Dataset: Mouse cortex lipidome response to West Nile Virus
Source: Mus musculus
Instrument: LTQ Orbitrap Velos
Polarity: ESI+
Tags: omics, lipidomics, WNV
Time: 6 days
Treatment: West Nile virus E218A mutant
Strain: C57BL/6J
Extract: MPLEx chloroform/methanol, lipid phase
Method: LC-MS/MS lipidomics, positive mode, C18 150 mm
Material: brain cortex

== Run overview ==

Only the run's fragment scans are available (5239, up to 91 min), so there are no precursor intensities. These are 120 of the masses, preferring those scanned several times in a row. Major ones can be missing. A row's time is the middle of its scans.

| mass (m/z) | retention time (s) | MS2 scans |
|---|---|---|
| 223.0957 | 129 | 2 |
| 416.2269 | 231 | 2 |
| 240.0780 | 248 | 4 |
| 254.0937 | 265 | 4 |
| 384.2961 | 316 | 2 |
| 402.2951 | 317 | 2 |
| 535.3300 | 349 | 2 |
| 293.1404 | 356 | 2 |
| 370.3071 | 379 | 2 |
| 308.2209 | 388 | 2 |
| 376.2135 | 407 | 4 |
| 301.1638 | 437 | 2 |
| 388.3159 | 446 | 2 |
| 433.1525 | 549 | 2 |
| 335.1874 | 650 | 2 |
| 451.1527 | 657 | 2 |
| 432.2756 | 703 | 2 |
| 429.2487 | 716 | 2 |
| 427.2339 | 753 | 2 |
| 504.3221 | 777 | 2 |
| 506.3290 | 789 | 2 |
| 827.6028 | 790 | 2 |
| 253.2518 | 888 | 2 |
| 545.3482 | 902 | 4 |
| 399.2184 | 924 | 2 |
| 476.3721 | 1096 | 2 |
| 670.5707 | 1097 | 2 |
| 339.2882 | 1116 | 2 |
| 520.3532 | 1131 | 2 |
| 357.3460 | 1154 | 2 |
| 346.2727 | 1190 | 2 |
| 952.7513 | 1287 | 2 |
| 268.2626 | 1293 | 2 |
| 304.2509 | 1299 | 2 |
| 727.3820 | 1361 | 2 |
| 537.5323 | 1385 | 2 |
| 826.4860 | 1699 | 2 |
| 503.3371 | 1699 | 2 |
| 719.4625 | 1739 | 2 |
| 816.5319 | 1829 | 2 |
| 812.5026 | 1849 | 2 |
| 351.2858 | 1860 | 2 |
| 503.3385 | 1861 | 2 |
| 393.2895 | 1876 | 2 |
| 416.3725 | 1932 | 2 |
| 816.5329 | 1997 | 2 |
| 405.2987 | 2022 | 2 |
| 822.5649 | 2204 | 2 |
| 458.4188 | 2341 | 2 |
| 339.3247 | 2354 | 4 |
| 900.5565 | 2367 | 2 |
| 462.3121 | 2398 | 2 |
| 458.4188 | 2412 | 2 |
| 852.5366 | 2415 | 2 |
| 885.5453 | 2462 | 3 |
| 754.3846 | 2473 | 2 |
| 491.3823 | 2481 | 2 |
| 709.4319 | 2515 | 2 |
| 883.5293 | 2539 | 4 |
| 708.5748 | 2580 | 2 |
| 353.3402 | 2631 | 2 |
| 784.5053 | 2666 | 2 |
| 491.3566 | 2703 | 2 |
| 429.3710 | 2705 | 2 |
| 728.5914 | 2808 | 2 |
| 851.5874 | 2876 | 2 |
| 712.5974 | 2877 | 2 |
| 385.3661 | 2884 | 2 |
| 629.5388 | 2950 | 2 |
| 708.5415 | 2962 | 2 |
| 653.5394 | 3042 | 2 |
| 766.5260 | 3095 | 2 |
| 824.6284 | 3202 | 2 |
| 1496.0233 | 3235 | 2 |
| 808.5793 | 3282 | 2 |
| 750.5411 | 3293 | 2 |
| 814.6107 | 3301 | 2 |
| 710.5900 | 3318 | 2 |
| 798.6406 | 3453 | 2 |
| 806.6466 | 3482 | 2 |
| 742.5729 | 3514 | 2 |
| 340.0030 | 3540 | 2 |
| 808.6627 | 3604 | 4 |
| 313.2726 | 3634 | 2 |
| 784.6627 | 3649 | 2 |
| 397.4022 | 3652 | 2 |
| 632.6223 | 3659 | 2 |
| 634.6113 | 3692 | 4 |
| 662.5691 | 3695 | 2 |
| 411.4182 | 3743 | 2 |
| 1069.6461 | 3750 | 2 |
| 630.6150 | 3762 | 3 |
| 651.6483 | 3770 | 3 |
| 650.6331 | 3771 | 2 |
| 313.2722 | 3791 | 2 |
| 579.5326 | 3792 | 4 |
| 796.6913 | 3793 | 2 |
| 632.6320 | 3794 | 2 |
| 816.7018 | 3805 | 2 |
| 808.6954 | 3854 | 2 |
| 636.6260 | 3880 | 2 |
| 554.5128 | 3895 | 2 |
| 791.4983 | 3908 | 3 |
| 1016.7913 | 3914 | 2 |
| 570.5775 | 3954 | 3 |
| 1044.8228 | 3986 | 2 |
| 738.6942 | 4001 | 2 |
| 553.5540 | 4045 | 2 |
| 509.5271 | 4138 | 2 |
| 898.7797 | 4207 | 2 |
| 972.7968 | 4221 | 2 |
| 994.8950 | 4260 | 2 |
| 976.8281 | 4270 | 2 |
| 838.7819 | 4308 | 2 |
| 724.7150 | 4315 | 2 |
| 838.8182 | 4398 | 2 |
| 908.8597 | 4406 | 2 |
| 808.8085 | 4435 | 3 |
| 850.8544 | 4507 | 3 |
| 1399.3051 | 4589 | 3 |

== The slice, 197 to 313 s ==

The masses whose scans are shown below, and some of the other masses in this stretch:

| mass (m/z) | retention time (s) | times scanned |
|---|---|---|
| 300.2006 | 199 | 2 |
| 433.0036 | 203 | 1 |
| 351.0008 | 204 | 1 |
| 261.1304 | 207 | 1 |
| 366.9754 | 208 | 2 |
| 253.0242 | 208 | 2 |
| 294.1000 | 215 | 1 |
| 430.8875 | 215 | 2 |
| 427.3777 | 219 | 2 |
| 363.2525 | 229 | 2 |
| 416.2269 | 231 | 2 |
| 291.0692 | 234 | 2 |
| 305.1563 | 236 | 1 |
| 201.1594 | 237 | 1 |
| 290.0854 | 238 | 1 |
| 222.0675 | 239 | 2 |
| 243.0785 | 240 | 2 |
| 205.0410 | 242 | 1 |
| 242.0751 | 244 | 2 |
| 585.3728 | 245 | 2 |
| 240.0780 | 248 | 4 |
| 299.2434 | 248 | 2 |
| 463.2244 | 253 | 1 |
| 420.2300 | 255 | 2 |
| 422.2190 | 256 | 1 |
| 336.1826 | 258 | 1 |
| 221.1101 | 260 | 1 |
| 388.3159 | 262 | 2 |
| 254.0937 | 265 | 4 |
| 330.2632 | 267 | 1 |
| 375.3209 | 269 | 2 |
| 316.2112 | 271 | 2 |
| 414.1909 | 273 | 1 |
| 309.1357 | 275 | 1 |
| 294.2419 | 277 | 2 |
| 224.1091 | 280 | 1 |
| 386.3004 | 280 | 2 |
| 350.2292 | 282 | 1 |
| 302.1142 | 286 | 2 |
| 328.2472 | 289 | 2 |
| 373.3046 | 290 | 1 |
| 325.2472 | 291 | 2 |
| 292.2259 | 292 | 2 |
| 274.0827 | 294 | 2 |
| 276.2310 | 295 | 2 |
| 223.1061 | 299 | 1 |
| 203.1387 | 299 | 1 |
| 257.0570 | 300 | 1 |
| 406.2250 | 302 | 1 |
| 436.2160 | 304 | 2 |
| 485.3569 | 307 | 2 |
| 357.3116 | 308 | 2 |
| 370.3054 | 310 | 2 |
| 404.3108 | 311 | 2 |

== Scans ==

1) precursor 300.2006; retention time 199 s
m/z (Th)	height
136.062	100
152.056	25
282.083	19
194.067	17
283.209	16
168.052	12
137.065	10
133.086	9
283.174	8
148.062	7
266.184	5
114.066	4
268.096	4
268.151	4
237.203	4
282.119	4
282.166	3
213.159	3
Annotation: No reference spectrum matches. No confident formula.

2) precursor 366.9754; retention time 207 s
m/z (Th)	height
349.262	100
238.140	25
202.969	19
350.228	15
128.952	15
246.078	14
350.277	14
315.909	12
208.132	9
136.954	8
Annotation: Likely salt cluster ion: C8H12O8Na4K+. A better scan would help confirm this. Confidence 0.74.

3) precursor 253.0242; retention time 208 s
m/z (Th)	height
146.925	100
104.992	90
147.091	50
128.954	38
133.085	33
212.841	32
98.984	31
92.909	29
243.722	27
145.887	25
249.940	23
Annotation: Reads as inorganic or metal-containing ion. Confidence 0.65.

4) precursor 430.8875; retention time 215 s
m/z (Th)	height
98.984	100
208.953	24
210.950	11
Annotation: Reads as inorganic or metal-containing ion. Confidence 0.80.

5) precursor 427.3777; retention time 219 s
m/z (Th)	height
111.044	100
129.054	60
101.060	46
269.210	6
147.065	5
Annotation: C26H51O4+; most likely C26H50O4 as [M+H]+. No structure assigned. Confidence 0.99. Class: Fatty Acyls.
Fragment ions:
- m/z 269.210 C16H29O3+
- m/z 147.065 C6H11O4+
- m/z 129.054 C6H9O3+
- m/z 111.044 C6H7O2+
- m/z 101.060 C5H9O2+
Possible structures for C26H50O4 [M+H]+ (probability):
- bis(8-methylnonyl) hexanedioate, CC(C)CCCCCCCOC(=O)CCCCC(=O)OCCCCCCCC(C)C, p=0.21
- didecyl hexanedioate, CCCCCCCCCCOC(=O)CCCCC(=O)OCCCCCCCCCC, p=0.08
- bis(5-methyl-2-propan-2-ylhexyl) hexanedioate, CC(C)CCC(COC(=O)CCCCC(=O)OCC(CCC(C)C)C(C)C)C(C)C, p=0.03
- something else, p=0.68

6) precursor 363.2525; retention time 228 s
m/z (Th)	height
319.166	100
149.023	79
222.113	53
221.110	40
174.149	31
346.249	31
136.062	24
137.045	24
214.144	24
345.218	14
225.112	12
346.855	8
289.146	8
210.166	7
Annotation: Ion formula probably C22H35O4+. A better scan would help confirm this.

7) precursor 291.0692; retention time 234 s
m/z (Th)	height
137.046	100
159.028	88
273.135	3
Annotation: Tentatively Inosine, O=c1nc[nH]c2c1ncn2C1OC(CO)C(O)C1O or a related isomer (C10H12N4O5, [M+Na]+). Confidence 0.52.
Fragment ions:
- m/z 159.028 C5H4N4NaO+
- m/z 137.046 C5H5N4O+
Possible structures for C10H12N4O5 [M+Na]+ (probability):
- Inosine, O=c1nc[nH]c2c1ncn2C1OC(CO)C(O)C1O, p=0.48
- something else, p=0.52

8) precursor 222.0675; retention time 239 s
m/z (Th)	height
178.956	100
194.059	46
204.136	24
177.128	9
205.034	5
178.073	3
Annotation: Ion formula C12H13ClNO+; adduct and structure open. A better scan would help confirm this. Some main peaks are unassigned, so the spectrum may be mixed.

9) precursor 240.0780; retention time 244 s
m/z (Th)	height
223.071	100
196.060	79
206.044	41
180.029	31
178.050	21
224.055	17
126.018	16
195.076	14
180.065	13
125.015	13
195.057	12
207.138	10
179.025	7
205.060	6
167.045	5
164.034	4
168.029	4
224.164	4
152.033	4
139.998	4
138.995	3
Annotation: Ion formula C12H15ClNO2+; adduct and structure open. A better scan would help confirm this. Some main peaks are unassigned, so the spectrum may be mixed.

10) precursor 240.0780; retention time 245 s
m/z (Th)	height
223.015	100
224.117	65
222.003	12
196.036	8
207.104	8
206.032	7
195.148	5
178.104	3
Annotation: Ion formula C12H15ClNO2+; adduct and structure open. A better scan would help confirm this. Some main peaks are unassigned, so the spectrum may be mixed.

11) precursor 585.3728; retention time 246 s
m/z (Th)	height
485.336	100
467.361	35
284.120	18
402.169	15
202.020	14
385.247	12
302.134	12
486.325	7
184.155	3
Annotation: Ion formula probably C30H53N2O9+. A better scan would help confirm this. Confidence 0.73.
Fragment ions:
- m/z 485.336 C29H45N2O4+
- m/z 467.361 C27H49NO5+•
- m/z 385.247 C20H35NO6+•
- m/z 202.020 C3H8NO9+

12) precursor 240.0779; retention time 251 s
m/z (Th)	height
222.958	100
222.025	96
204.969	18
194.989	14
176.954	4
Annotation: Ion formula C12H15ClNO2+; adduct and structure open. A better scan would help confirm this. Some main peaks are unassigned, so the spectrum may be mixed.

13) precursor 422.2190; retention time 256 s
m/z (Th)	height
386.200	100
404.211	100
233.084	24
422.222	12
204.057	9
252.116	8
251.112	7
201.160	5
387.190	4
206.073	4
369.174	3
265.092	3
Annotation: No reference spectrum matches. Tentative formulas, best first: C22H33ClN3O3+ 0.09. Losses from the precursor: H2O to 404.211, 2 H2O to 386.200.

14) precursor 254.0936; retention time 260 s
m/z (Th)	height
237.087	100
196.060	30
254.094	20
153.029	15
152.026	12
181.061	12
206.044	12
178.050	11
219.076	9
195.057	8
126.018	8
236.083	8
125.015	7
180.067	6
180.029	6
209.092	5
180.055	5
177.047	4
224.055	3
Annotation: Ion formula C13H17ClNO2+; adduct and structure open. A better scan would help confirm this. Some main peaks are unassigned, so the spectrum may be mixed.

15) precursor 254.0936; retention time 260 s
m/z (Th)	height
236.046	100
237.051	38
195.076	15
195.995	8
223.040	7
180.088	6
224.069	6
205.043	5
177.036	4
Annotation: Ion formula C13H17ClNO2+; adduct and structure open. A better scan would help confirm this. Some main peaks are unassigned, so the spectrum may be mixed.

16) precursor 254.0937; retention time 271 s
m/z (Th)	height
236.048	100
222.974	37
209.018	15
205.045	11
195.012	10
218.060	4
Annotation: Ion formula C13H17ClNO2+; adduct and structure open. A better scan would help confirm this. Some main peaks are unassigned, so the spectrum may be mixed.

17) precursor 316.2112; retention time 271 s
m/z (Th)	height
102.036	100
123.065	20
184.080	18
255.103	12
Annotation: Ion formula probably C16H30NO5+. A better scan would help confirm this. Some main peaks are unassigned, so the spectrum may be mixed.

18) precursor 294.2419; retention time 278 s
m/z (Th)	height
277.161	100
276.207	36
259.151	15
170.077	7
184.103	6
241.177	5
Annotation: Ion formula C18H32NO2+; adduct and structure open. A better scan would help confirm this. Some main peaks are unassigned, so the spectrum may be mixed.

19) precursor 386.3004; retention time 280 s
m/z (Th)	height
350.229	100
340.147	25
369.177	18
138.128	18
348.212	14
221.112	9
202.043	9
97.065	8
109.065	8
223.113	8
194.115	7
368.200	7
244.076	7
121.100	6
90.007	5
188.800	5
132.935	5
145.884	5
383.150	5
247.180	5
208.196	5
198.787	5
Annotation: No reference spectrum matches. No confident formula. Low-mass fragments fit 138.128 C9H16N+, 109.065 C7H9O+, 97.065 C6H9O+.

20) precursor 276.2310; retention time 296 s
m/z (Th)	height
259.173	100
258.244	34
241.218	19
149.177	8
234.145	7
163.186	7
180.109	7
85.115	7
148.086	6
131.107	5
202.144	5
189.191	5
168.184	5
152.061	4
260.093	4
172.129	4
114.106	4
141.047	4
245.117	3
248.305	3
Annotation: Ion formula C18H30NO+; adduct and structure open. A better scan would help confirm this. Some main peaks are unassigned, so the spectrum may be mixed.

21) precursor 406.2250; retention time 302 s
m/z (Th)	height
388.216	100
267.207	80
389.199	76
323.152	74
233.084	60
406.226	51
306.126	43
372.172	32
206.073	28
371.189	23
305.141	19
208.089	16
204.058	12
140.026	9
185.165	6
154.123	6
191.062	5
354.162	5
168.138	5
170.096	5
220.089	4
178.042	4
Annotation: C22H33ClN3O2+; most likely C22H32ClN3O2 as [M+H]+. No structure assigned. Confidence 0.82.
Fragment ions:
- m/z 406.226 precursor
- m/z 389.199 C22H30ClN2O2+ (NH3 lost)
- m/z 388.216 C22H31ClN3O+ (H2O lost)
- m/z 371.189 C22H28ClN2O+ (H2O + NH3 lost)
- m/z 323.152 C17H24ClN2O2+ (C5H9N lost)
- m/z 306.126 C17H21ClNO2+
- m/z 305.141 C17H22ClN2O+
- m/z 267.207 C15H27N2O2+
- m/z 233.084 C13H14ClN2+
- m/z 220.089 C13H15ClN+
- m/z 208.089 C12H15ClN+
- m/z 206.073 C12H13ClN+
- m/z 204.058 C12H11ClN+
- m/z 191.062 C12H12Cl+
- m/z 185.165 C10H21N2O+
- m/z 178.042 C10H9ClN+
- m/z 170.096 C12H12N+
- m/z 168.138 C10H18NO+
- m/z 154.123 C9H16NO+
- m/z 140.026 C7H7ClN+

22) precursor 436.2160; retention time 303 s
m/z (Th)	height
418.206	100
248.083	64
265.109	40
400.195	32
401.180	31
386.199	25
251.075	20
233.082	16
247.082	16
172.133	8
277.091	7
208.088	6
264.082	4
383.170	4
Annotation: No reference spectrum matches. No confident formula. Losses from the precursor: H2O to 418.206, H2O + NH3 to 401.180, 2 H2O to 400.195.

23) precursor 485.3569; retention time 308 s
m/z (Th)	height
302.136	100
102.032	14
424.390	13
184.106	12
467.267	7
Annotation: Ion formula C26H49N2O6+; adduct and structure open. A better scan would help confirm this. Some main peaks are unassigned, so the spectrum may be mixed.

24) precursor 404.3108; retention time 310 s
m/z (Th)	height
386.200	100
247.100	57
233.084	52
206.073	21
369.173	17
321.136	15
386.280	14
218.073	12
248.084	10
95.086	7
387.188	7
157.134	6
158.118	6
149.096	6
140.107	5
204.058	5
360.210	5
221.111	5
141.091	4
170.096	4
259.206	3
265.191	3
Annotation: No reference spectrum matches. No confident formula. Low-mass fragments fit 158.118 C8H16NO2+, 157.134 C8H17N2O+, 149.096 C10H13O+, 140.107 C8H14NO+, 95.086 C7H11+.

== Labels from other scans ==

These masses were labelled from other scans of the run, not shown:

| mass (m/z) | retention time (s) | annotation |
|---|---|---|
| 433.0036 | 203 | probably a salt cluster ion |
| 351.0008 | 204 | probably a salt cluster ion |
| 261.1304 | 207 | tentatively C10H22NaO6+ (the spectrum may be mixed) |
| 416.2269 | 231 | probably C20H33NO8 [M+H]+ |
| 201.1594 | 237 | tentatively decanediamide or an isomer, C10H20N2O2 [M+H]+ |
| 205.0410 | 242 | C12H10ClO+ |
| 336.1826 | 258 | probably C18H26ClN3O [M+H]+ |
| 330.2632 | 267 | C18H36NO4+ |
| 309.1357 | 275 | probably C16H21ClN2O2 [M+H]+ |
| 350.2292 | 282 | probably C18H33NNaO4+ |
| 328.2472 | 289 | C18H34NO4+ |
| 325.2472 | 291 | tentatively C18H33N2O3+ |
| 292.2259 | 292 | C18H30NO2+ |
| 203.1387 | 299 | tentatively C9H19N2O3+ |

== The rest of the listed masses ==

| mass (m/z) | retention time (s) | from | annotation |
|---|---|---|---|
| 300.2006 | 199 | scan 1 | unassigned |
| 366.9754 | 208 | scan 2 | probably a salt cluster ion |
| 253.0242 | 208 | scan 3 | probably an inorganic or metal-containing ion |
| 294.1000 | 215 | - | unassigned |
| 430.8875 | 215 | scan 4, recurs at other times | probably an inorganic or metal-containing ion (perhaps background, or a peak's tail) |
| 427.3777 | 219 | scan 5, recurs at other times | probably C26H50O4 [M+H]+ (perhaps background, or a peak's tail) |
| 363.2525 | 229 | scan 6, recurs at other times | tentatively C22H35O4+ (perhaps background, or a peak's tail) |
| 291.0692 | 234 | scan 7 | tentatively Inosine or an isomer, C10H12N4O5 [M+Na]+ |
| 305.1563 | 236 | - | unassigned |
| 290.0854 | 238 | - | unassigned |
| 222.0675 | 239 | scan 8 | probably C12H13ClNO+ (the spectrum may be mixed) |
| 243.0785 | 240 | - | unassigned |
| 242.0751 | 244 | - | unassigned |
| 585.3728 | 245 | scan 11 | tentatively C30H53N2O9+ |
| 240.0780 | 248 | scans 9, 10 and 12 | probably C12H15ClNO2+ (the spectrum may be mixed) |
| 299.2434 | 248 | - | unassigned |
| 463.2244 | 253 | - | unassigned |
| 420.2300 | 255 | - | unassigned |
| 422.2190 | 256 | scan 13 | unassigned |
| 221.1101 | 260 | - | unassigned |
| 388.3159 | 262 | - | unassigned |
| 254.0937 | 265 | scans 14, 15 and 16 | probably C13H17ClNO2+ (the spectrum may be mixed) |
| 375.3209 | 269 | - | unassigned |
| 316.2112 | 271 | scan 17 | tentatively C16H30NO5+ (the spectrum may be mixed) |
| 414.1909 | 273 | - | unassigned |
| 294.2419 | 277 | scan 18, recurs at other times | probably C18H32NO2+ (the spectrum may be mixed) (perhaps background, or a peak's tail) |
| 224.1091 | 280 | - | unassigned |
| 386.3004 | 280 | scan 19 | unassigned |
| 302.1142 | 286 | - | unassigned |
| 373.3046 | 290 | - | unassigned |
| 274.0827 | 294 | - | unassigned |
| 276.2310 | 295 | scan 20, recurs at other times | probably C18H30NO+ (the spectrum may be mixed) (perhaps background, or a peak's tail) |
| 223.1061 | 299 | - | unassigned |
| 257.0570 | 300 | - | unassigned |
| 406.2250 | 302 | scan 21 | probably C22H32ClN3O2 [M+H]+ |
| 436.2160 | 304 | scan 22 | unassigned |
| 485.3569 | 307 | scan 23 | probably C26H49N2O6+ (the spectrum may be mixed) |
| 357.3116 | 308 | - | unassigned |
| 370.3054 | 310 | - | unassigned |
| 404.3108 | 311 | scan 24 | unassigned |